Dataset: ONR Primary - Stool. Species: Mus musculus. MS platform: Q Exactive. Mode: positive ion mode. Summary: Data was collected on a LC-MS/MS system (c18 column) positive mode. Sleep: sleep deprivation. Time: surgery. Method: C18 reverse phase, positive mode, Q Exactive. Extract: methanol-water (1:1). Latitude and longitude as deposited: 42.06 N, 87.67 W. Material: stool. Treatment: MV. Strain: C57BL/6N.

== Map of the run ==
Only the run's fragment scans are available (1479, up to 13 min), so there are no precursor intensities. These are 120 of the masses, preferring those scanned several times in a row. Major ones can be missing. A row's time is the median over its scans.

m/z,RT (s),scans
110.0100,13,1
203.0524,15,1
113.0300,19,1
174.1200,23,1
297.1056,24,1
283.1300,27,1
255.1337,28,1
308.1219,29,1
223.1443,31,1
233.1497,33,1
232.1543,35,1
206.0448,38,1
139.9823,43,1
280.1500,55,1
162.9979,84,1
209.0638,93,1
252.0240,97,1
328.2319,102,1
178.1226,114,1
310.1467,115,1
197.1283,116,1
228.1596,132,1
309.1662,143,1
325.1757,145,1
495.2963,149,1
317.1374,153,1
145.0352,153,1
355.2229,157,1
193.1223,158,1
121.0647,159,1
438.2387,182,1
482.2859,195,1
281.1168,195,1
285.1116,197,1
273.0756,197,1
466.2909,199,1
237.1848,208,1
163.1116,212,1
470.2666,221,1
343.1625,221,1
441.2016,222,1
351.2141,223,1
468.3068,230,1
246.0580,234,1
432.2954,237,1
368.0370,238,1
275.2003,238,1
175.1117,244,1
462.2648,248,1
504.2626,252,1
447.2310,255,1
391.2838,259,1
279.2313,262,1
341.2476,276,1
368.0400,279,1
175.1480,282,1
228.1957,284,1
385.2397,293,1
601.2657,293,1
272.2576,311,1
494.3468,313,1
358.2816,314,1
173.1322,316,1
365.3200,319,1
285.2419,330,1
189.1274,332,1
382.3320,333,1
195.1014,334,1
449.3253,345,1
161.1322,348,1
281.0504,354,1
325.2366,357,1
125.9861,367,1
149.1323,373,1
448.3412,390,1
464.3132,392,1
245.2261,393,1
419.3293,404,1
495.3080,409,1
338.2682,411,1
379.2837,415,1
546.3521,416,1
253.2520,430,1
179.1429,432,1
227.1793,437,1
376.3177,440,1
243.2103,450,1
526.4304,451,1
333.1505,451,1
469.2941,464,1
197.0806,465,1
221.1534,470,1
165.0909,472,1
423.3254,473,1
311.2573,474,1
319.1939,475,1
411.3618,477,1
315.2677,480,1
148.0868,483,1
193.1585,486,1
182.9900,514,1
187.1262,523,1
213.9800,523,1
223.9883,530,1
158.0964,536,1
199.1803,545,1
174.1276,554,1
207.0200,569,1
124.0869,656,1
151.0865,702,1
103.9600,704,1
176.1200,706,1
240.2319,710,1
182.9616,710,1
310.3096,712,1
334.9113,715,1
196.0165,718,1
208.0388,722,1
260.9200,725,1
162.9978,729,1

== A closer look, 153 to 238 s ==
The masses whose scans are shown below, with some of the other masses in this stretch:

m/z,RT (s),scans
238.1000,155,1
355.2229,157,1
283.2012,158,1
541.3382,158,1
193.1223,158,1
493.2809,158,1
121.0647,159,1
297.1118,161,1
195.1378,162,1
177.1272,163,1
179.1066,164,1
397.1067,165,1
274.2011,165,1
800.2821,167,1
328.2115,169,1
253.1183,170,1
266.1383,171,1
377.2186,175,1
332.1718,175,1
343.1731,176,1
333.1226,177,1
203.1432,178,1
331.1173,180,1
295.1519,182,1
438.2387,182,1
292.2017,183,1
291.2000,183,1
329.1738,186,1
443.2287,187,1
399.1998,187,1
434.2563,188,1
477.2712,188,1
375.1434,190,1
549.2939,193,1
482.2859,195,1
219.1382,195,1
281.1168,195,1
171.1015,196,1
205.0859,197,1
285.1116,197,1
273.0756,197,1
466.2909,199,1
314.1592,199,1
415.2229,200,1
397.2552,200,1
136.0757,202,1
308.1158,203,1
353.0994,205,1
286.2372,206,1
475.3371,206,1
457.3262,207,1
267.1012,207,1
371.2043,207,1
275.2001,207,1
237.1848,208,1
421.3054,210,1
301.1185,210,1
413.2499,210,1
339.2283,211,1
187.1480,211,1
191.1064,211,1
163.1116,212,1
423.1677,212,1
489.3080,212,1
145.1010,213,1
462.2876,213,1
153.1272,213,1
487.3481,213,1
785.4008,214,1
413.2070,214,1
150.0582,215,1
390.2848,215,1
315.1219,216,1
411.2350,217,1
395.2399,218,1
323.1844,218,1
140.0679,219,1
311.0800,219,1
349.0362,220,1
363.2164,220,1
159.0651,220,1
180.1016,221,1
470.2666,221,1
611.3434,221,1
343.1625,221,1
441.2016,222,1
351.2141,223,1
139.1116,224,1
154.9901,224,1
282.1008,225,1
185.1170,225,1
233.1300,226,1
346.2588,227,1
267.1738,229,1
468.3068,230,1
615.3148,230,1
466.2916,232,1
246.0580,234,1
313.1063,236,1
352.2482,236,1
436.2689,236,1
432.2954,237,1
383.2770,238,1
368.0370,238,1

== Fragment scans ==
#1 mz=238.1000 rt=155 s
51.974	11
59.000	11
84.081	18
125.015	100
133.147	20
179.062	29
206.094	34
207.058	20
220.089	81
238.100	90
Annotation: Likely Ketamine, CNC1(c2ccccc2Cl)CCCCC1=O (C13H16ClNO, [M+H]+).
Possible structures for C13H16ClNO [M+H]+ (probability):
  Ketamine, CNC1(c2ccccc2Cl)CCCCC1=O, p=0.85
  something else, p=0.15
Assigned peaks:
  m/z 84.081 C5H10N+
  m/z 125.015 C7H6Cl+ chlorobenzyl
  m/z 179.062 C11H12Cl+
  m/z 207.058 C12H12ClO+
  m/z 220.089 C13H15ClN+
  m/z 238.100 precursor

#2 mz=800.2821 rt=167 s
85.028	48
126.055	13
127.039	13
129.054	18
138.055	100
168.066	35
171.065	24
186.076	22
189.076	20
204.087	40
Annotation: By mass alone: 171.065 C8H11O4+, 168.066 C8H10NO3+, 138.055 C7H8NO2+, 129.054 C6H9O3+, 127.039 C6H7O3+, 126.055 C6H8NO2+, 85.028 C4H5O2+.

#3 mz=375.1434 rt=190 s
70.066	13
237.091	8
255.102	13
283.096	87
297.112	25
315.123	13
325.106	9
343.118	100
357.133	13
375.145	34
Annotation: Level 4: C20H22O7 | [M+H]+.
Assigned peaks:
  m/z 237.091 C16H13O2+
  m/z 255.102 C16H15O3+
  m/z 283.096 C17H15O4+
  m/z 297.112 C18H17O4+
  m/z 315.123 C18H19O5+
  m/z 325.106 C19H17O5+
  m/z 343.118 C19H19O6+
  m/z 357.133 C20H21O6+
  m/z 375.145 precursor

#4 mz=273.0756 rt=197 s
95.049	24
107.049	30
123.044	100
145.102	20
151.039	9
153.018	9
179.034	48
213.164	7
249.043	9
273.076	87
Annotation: C15H13O5+; most likely C15H12O5 as [M+H]+. No structure assigned. Class: Isoflavonoids.
Possible structures for C15H12O5 [M+H]+ (probability):
  6-Hydroxydihydrodaidzein, O=C1c2cc(O)c(O)cc2OCC1c1ccc(O)cc1, p=0.22
  BIDD:ER0071, O=C1c2c(O)cc(O)cc2OCC1c1ccc(O)cc1, p=0.08
  7,8-dihydroxy-3-(4-hydroxyphenyl)-3,4-dihydrochromen-2-one, O=C1Oc2c(ccc(O)c2O)CC1c1ccc(O)cc1, p=0.05
  2-[(4-hydroxyphenyl)methyl]-1-benzofuran-3,6,7-triol, Oc1ccc(Cc2oc3c(O)c(O)ccc3c2O)cc1, p=0.04
  8-Hydroxydihydrodaidzein, O=C1c2ccc(O)c(O)c2OCC1c1ccc(O)cc1, p=0.03
  something else, p=0.58
Assigned peaks:
  m/z 95.049 C6H7O+
  m/z 107.049 C7H7O+
  m/z 123.044 C7H7O2+
  m/z 151.039 C8H7O3+
  m/z 153.018 C7H5O4+
  m/z 179.034 C9H7O4+
  m/z 273.076 precursor

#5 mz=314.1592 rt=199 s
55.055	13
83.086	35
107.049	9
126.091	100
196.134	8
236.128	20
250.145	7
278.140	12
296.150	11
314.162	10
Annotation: The ion is C15H24NO6+. Class: Carboxylic acids and derivatives.
Assigned peaks:
  m/z 55.055 C4H7+
  m/z 83.086 C6H11+
  m/z 107.049 C7H7O+
  m/z 126.091 C7H12NO+
  m/z 196.134 C11H18NO2+
  m/z 236.128 C13H18NO3+
  m/z 296.150 C15H22NO5+
  m/z 314.162 precursor

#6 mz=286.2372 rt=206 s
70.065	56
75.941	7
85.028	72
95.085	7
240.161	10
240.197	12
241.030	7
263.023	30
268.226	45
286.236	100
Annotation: The ion is C16H32NO3+.
Possible structures for C16H31NO3 [M+H]+ (probability):
  ethyl 4-(4-tert-butylazepan-1-yl)-3-hydroxybutanoate, CCOC(=O)CC(O)CN1CCCC(C(C)(C)C)CC1, p=0.10
  something else, p=0.90
Assigned peaks:
  m/z 70.065 C4H8N+
  m/z 85.028 C4H5O2+
  m/z 95.085 C7H11+
  m/z 240.197 C14H26NO2+
  m/z 286.236 precursor

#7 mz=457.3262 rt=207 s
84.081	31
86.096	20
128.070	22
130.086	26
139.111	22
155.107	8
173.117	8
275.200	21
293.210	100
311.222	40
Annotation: Ion formula probably C24H45N2O6+. This scan alone may not settle the call.
Assigned peaks:
  m/z 84.081 C5H10N+
  m/z 86.096 C5H12N+
  m/z 128.070 C6H10NO2+
  m/z 130.086 C6H12NO2+
  m/z 139.111 C9H15O+
  m/z 155.107 C9H15O2+
  m/z 173.117 C9H17O3+
  m/z 293.210 C18H29O3+
  m/z 311.222 C18H31O4+

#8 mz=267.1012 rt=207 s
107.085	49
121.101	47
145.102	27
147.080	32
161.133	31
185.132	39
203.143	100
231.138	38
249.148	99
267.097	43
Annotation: The ion is C17H15O3+.

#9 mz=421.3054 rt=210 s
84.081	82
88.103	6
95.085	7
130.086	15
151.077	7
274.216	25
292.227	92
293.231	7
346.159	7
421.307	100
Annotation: Ion formula probably C24H41N2O4+.
Assigned peaks:
  m/z 84.081 C5H10N+
  m/z 95.085 C7H11+
  m/z 130.086 C6H12NO2+
  m/z 274.216 C18H28NO+
  m/z 292.227 C18H30NO2+
  m/z 421.307 precursor

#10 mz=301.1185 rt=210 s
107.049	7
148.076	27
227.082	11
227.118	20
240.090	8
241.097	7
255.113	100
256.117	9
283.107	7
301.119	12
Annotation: C16H17N2O4+; most likely C16H16N2O4 as [M+H]+. No structure assigned.
Possible structures for C16H16N2O4 [M+H]+ (probability):
  C=CC1=C(C)C(=CC2=C(C)C(=CCC(=O)O)C(=O)N2)NC1=O (in silico), p=0.05
  C=CC1=C(C)C(=O)NC1=CC1=C(C)C(=CCC(=O)O)C(=O)N1 (in silico), p=0.05
  something else, p=0.90
Assigned peaks:
  m/z 107.049 C7H7O+
  m/z 148.076 C9H10NO+
  m/z 227.082 C13H11N2O2+
  m/z 227.118 C14H15N2O+
  m/z 241.097 C14H13N2O2+
  m/z 255.113 C15H15N2O2+
  m/z 283.107 C16H15N2O3+
  m/z 301.119 precursor

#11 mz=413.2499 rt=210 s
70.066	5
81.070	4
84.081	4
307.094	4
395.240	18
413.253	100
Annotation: Mass differences fit H2O to 395.240. By mass alone: 84.081 C5H10N+, 81.070 C6H9+, 70.066 C4H8N+. Often a marker: 84.081 (lysine or pipecolate immonium), 70.066 (proline immonium); isomers are possible.

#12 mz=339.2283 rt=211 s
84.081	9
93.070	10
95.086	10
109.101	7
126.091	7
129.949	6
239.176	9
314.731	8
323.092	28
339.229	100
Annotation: C18H31N2O4+; most likely C18H30N2O4 as [M+H]+. No structure assigned. This scan alone may not settle the call.
Assigned peaks:
  m/z 84.081 C5H10N+
  m/z 93.070 C7H9+
  m/z 95.086 C7H11+
  m/z 109.101 C8H13+
  m/z 126.091 C7H12NO+
  m/z 239.176 C13H23N2O2+
  m/z 339.229 precursor

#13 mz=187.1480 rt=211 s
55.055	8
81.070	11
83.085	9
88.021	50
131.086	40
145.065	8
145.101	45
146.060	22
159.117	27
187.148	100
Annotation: The ion is C14H19+.
Assigned peaks:
  m/z 55.055 C4H7+
  m/z 81.070 C6H9+
  m/z 83.085 C6H11+
  m/z 131.086 C10H11+
  m/z 145.101 C11H13+
  m/z 159.117 C12H15+
  m/z 187.148 precursor

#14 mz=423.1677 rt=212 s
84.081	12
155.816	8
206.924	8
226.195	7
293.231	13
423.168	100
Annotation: Ion formula probably C22H28KN2O4+. This ion alone may not settle the call.

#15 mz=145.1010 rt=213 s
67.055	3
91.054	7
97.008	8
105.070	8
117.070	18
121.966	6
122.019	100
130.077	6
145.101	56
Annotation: The ion is C11H13+. Much of the strong signal is not assigned to this ion.

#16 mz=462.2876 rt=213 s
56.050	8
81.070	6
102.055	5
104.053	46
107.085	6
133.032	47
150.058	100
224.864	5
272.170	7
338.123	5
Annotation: Ion formula probably C23H44NO6S+.
Assigned peaks:
  m/z 56.050 C3H6N+
  m/z 81.070 C6H9+
  m/z 102.055 C4H8NO2+
  m/z 104.053 C4H10NS+
  m/z 107.085 C8H11+
  m/z 133.032 C5H9O2S+
  m/z 150.058 C5H12NO2S+

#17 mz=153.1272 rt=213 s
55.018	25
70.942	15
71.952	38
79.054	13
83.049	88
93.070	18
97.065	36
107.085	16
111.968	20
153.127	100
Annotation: [M+H]+ of C10H16O; a weak lead is 2,4-Decadienal, CCCCCC=CC=CC=O or something close to it.
Assigned peaks:
  m/z 55.018 C3H3O+
  m/z 79.054 C6H7+
  m/z 83.049 C5H7O+
  m/z 93.070 C7H9+
  m/z 97.065 C6H9O+
  m/z 107.085 C8H11+
  m/z 153.127 precursor

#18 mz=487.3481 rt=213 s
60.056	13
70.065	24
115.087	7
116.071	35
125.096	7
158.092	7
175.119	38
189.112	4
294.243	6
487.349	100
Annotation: By mass alone: 158.092 C6H12N3O2+, 125.096 C8H13O+, 116.071 C5H10NO2+, 115.087 C5H11N2O+, 70.065 C4H8N+. Often a marker: 70.065 (proline immonium); isomers are possible. Candidate ion formulas, none certain: C24H47N4O6+ 0.28.

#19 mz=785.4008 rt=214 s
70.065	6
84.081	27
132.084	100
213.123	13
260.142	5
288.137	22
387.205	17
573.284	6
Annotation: C38H57N8O8S+; most likely C38H56N8O8S as [M+H]+. No structure assigned.
Possible structures for C38H56N8O8S [M+H]+ (probability):
  CSCCC(C(=O)NC(CCC(N)=O)C(=O)NC(C(=O)NC(Cc1c[nH]c2ccccc12)C(=O)N1CCCC1C(=O)N1CCCC1C(=O)O)C(C)C)N(C)C (in silico), p=0.10
  something else, p=0.90
Assigned peaks:
  m/z 70.065 C4H8N+
  m/z 84.081 C5H10N+
  m/z 132.084 C6H14NS+

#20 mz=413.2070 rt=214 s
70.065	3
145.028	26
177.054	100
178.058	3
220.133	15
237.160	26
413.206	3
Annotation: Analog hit: Diferuloyl putrescine | COc1cc(C=CC(=O)NCCCCNC(=O)C=Cc2ccc(O)c(OC)c2)ccc1O | [M+H]+ | delta -27.9949 | -CO. (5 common, 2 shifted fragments) That gives C23H28N2O5 ([M+H]+). The formula is firmer than the structure.
Assigned peaks:
  m/z 145.028 C9H5O2+
  m/z 177.054 C10H9O3+
  m/z 220.133 C13H18NO2+
  m/z 237.160 C13H21N2O2+
  m/z 413.206 precursor

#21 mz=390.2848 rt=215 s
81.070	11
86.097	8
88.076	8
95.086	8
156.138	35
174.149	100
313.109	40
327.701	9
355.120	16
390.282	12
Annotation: Ion formula probably C20H40NO6+. This ion alone may not settle the call.
Assigned peaks:
  m/z 81.070 C6H9+
  m/z 95.086 C7H11+
  m/z 156.138 C9H18NO+
  m/z 174.149 C9H20NO2+
  m/z 390.282 precursor

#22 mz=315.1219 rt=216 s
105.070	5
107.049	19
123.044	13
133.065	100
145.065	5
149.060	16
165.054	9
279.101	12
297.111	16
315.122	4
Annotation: C18H19O5+; most likely C18H18O5 as [M+H]+. No structure assigned.
Possible structures for C18H18O5 [M+H]+ (probability):
  5-Hydroxyenterolactone, O=C1OCC(Cc2cccc(O)c2)C1Cc1cc(O)cc(O)c1, p=0.26
  4'-Hydroxyenterolactone, O=C1OCC(Cc2ccc(O)c(O)c2)C1Cc1cccc(O)c1, p=0.10
  4-Hydroxyenterolactone, O=C1OCC(Cc2cccc(O)c2)C1Cc1ccc(O)c(O)c1, p=0.08
  6'-Hydroxyenterolactone, O=C1OCC(Cc2cc(O)ccc2O)C1Cc1cccc(O)c1, p=0.04
  6-Hydroxyenterolactone, O=C1OCC(Cc2cccc(O)c2)C1Cc1cc(O)ccc1O, p=0.04
  something else, p=0.48
Assigned peaks:
  m/z 105.070 C8H9+
  m/z 107.049 C7H7O+
  m/z 123.044 C7H7O2+
  m/z 133.065 C9H9O+
  m/z 145.065 C10H9O+
  m/z 149.060 C9H9O2+
  m/z 165.054 C9H9O3+
  m/z 279.101 C18H15O3+
  m/z 297.111 C18H17O4+
  m/z 315.122 precursor

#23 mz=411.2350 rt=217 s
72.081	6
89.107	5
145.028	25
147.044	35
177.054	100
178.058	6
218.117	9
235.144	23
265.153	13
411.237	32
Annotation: Ion formula probably C20H36NaO7+. This scan alone may not settle the call.
Assigned peaks:
  m/z 145.028 C9H5O2+
  m/z 147.044 C9H7O2+
  m/z 177.054 C10H9O3+
  m/z 411.237 precursor

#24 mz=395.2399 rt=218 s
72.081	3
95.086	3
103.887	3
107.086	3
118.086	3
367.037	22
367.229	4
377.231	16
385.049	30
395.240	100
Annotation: Ion formula probably C20H36NaO6+. This scan alone may not settle the call.

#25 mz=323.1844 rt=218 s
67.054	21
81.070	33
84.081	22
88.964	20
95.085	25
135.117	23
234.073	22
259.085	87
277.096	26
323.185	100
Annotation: By mass alone: 135.117 C10H15+, 95.085 C7H11+, 84.081 C5H10N+, 81.070 C6H9+, 67.054 C5H7+. Often a marker: 84.081 (lysine or pipecolate immonium); isomers are possible.

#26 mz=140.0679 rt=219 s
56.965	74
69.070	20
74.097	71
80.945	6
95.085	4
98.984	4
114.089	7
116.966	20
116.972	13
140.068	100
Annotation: Ion formula probably C5H11NNaO2+. This spectrum alone may not be enough to confirm it. Much of the strong signal is not assigned to this ion.

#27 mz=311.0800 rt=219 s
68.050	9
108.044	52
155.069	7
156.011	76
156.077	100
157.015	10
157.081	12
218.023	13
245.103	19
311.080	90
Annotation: Likely Sulfadimethoxine, COc1cc(NS(=O)(=O)c2ccc(N)cc2)nc(OC)n1 (C12H14N4O4S, [M+H]+).
Possible structures for C12H14N4O4S [M+H]+ (probability):
  Sulfadimethoxine, COc1cc(NS(=O)(=O)c2ccc(N)cc2)nc(OC)n1, p=0.79
  sulphamoprine, COc1cc(OC)nc(NS(=O)(=O)c2ccc(N)cc2)n1, p=0.09
  Sulfadoxine, COc1ncnc(NS(=O)(=O)c2ccc(N)cc2)c1OC, p=0.05
  something else, p=0.07
Assigned peaks:
  m/z 68.050 C4H6N+
  m/z 108.044 C6H6NO+
  m/z 156.011 C6H6NO2S+
  m/z 156.077 C6H10N3O2+
  m/z 218.023 C6H8N3O4S+
  m/z 245.103 C12H13N4O2+
  m/z 311.080 precursor

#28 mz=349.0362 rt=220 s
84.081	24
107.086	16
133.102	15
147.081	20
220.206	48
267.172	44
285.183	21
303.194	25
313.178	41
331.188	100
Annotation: Appears at about the same time as scan 27, and together they fit one molecule, C12H14N4O4S, as [M+H]+ there and [M+K]+ here. That would make the ion C12H14KN4O4S+.

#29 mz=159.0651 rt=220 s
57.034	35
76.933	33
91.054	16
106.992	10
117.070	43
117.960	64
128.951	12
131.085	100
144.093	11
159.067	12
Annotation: Ion formula probably C7H11O4+. This scan alone may not settle the call.

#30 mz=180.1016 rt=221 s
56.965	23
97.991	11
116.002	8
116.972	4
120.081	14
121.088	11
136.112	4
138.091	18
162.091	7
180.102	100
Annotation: The ion is C10H14NO2+. Possibly formed in the source.
Assigned peaks:
  m/z 120.081 C8H10N+
  m/z 121.088 C8H11N+•
  m/z 136.112 C9H14N+
  m/z 138.091 C8H12NO+
  m/z 162.091 C10H12NO+
  m/z 180.102 precursor

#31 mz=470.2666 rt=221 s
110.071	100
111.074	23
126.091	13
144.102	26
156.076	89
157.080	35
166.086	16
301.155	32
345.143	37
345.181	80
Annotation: By mass alone: 156.076 C6H10N3O2+, 144.102 C7H14NO2+, 126.091 C7H12NO+, 110.071 C5H8N3+. Often a marker: 110.071 (histidine immonium); isomers are possible.

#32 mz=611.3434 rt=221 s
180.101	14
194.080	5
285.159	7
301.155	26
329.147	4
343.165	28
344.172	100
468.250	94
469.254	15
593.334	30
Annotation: C33H47N4O7+; most likely C33H46N4O7 as [M+H]+. No structure assigned. Class: Tetrapyrroles and derivatives.
Assigned peaks:
  m/z 180.101 C10H14NO2+
  m/z 285.159 C17H21N2O2+
  m/z 301.155 C17H21N2O3+
  m/z 343.165 C19H23N2O4+
  m/z 344.172 C19H24N2O4+•
  m/z 468.250 C26H34N3O5+
  m/z 593.334 C33H45N4O6+

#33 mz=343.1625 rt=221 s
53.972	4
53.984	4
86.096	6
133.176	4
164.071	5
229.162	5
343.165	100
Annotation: Ion formula probably C17H24N2NaO4+. This scan alone may not settle the call.

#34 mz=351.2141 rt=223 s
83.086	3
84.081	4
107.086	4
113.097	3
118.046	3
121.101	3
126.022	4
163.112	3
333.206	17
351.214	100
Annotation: By mass alone: 121.101 C9H13+, 107.086 C8H11+, 84.081 C5H10N+, 83.086 C6H11+. Often a marker: 84.081 (lysine or pipecolate immonium); isomers are possible.

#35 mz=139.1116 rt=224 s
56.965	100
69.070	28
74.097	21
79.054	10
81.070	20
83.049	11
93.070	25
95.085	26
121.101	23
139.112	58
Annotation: The ion is C9H15O+.
Possible structures (probability):
  Trans,cis-2,6-Nonadienal, CCC=CCCC=CC=O as [M+H]+, p=0.07
  4-Hydroxynonenal, CCCCCC(O)C=CC=O as [M+H-H2O]+, p=0.05
  2-prop-2-enylcyclohexan-1-one, C=CCC1CCCCC1=O as [M+H]+, p=0.03
  something else, p=0.85
Assigned peaks:
  m/z 69.070 C5H9+
  m/z 79.054 C6H7+
  m/z 81.070 C6H9+
  m/z 83.049 C5H7O+
  m/z 93.070 C7H9+
  m/z 95.085 C7H11+
  m/z 121.101 C9H13+
  m/z 139.112 precursor

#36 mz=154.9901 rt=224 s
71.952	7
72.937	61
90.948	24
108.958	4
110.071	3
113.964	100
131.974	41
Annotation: Likely inorganic or metal-containing ion.

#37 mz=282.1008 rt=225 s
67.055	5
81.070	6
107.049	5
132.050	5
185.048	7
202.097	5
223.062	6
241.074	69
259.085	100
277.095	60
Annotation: Likely metal adduct ion.

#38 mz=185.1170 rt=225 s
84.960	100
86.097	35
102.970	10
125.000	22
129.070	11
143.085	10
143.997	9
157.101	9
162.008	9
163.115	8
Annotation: No annotation.

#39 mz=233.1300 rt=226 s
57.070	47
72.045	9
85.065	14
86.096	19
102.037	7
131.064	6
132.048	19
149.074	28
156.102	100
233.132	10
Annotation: By mass alone: 156.102 C8H14NO2+, 86.096 C5H12N+, 85.065 C5H9O+, 72.045 C3H6NO+, 57.070 C4H9+. Often a marker: 86.096 (leucine or isoleucine immonium); isomers are possible.

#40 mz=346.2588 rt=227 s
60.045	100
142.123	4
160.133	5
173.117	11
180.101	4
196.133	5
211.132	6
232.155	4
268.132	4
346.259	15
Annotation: C18H36NO5+; most likely C18H35NO5 as [M+H]+. No structure assigned. This scan alone may not settle the call.
Assigned peaks:
  m/z 60.045 C2H6NO+
  m/z 160.133 C8H18NO2+
  m/z 173.117 C9H17O3+
  m/z 232.155 C11H22NO4+
  m/z 346.259 precursor

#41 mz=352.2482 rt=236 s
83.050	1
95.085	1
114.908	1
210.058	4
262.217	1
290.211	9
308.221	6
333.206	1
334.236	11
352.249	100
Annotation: Ion formula probably C20H34NO4+.
Assigned peaks:
  m/z 83.050 C5H7O+
  m/z 95.085 C7H11+
  m/z 262.217 C17H28NO+
  m/z 290.211 C18H28NO2+
  m/z 308.221 C18H30NO3+
  m/z 334.236 C20H32NO3+
  m/z 352.249 precursor

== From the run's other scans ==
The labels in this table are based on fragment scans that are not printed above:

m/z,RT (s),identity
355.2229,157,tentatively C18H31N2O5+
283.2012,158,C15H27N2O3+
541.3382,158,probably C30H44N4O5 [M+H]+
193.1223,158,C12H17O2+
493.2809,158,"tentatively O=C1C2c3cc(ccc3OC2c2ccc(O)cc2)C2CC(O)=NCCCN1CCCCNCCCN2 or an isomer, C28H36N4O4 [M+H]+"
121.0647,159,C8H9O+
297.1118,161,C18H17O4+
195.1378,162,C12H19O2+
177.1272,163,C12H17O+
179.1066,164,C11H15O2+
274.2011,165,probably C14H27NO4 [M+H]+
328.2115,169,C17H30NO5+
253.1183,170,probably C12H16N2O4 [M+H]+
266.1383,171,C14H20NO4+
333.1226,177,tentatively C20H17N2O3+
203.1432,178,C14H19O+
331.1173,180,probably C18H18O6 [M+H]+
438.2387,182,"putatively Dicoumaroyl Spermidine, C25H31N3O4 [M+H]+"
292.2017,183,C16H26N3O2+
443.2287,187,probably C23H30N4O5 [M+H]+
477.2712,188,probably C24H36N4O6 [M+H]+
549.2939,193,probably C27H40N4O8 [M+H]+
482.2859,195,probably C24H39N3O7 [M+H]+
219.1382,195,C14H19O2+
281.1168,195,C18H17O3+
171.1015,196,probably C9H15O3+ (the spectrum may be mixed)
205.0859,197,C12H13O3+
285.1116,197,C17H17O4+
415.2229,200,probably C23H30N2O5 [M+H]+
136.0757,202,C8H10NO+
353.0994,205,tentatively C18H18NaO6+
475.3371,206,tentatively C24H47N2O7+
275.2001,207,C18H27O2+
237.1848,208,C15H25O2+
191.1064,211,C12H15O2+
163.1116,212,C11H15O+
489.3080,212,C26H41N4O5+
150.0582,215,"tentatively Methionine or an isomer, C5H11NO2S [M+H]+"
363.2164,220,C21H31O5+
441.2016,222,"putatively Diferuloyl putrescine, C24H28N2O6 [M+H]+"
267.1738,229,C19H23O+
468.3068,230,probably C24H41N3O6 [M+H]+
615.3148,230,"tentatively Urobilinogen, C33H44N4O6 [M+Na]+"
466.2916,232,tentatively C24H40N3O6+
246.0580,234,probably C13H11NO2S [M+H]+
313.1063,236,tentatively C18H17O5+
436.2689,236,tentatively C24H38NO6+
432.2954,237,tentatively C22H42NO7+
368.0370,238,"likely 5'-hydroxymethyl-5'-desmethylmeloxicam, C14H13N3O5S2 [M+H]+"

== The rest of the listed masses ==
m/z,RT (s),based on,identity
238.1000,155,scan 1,"likely Ketamine, C13H16ClNO [M+H]+"
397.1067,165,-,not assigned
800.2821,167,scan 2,not assigned
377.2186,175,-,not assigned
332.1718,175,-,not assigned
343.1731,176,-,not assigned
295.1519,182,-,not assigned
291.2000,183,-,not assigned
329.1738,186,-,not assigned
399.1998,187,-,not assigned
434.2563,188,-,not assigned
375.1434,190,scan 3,probably C20H22O7 [M+H]+
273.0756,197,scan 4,probably C15H12O5 [M+H]+
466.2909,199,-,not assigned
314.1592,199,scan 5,C15H24NO6+
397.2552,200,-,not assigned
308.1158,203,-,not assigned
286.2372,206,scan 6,C16H32NO3+
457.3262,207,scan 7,tentatively C24H45N2O6+
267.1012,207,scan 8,probably C17H15O3+
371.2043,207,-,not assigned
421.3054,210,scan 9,tentatively C24H41N2O4+
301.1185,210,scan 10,probably C16H16N2O4 [M+H]+
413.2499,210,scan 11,not assigned
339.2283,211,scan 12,probably C18H30N2O4 [M+H]+
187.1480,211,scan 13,C14H19+
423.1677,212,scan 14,tentatively C22H28KN2O4+
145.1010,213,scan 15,probably C11H13+ (the spectrum may be mixed)
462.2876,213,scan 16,tentatively C23H44NO6S+
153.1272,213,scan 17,"tentatively 2,4-Decadienal or an isomer, C10H16O [M+H]+"
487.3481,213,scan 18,not assigned
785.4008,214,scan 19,probably C38H56N8O8S [M+H]+
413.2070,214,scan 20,probably C23H28N2O5 [M+H]+
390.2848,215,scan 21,tentatively C20H40NO6+
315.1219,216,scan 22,probably C18H18O5 [M+H]+
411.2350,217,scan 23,tentatively C20H36NaO7+
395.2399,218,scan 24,tentatively C20H36NaO6+
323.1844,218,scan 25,not assigned
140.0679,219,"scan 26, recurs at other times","tentatively C5H11NNaO2+ (the spectrum may be mixed) (perhaps background, or a peak's tail)"
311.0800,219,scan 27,"likely Sulfadimethoxine, C12H14N4O4S [M+H]+, often an added standard"
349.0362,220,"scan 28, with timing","probably [M+K]+ of the molecule that gives 311.0800 (likely Sulfadimethoxine), often an added standard"
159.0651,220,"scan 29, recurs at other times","tentatively C7H11O4+ (perhaps background, or a peak's tail)"
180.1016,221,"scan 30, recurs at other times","C10H14NO2+ (perhaps background, or a peak's tail)"
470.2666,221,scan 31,not assigned
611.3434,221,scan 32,probably C33H46N4O7 [M+H]+
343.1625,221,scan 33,tentatively C17H24N2NaO4+
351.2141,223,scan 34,not assigned
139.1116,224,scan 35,C9H15O+
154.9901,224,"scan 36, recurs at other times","probably an inorganic or metal-containing ion (perhaps background, or a peak's tail)"
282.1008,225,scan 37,probably a metal adduct ion
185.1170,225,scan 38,not assigned
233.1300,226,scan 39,not assigned
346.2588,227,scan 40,probably C18H35NO5 [M+H]+
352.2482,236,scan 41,tentatively C20H34NO4+
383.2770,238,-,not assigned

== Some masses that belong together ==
- At 219 s, 2 masses probably come from one molecule, likely Sulfadimethoxine (C12H14N4O4S), often an added standard: 311.0800 [M+H]+ and 349.0362 [M+K]+.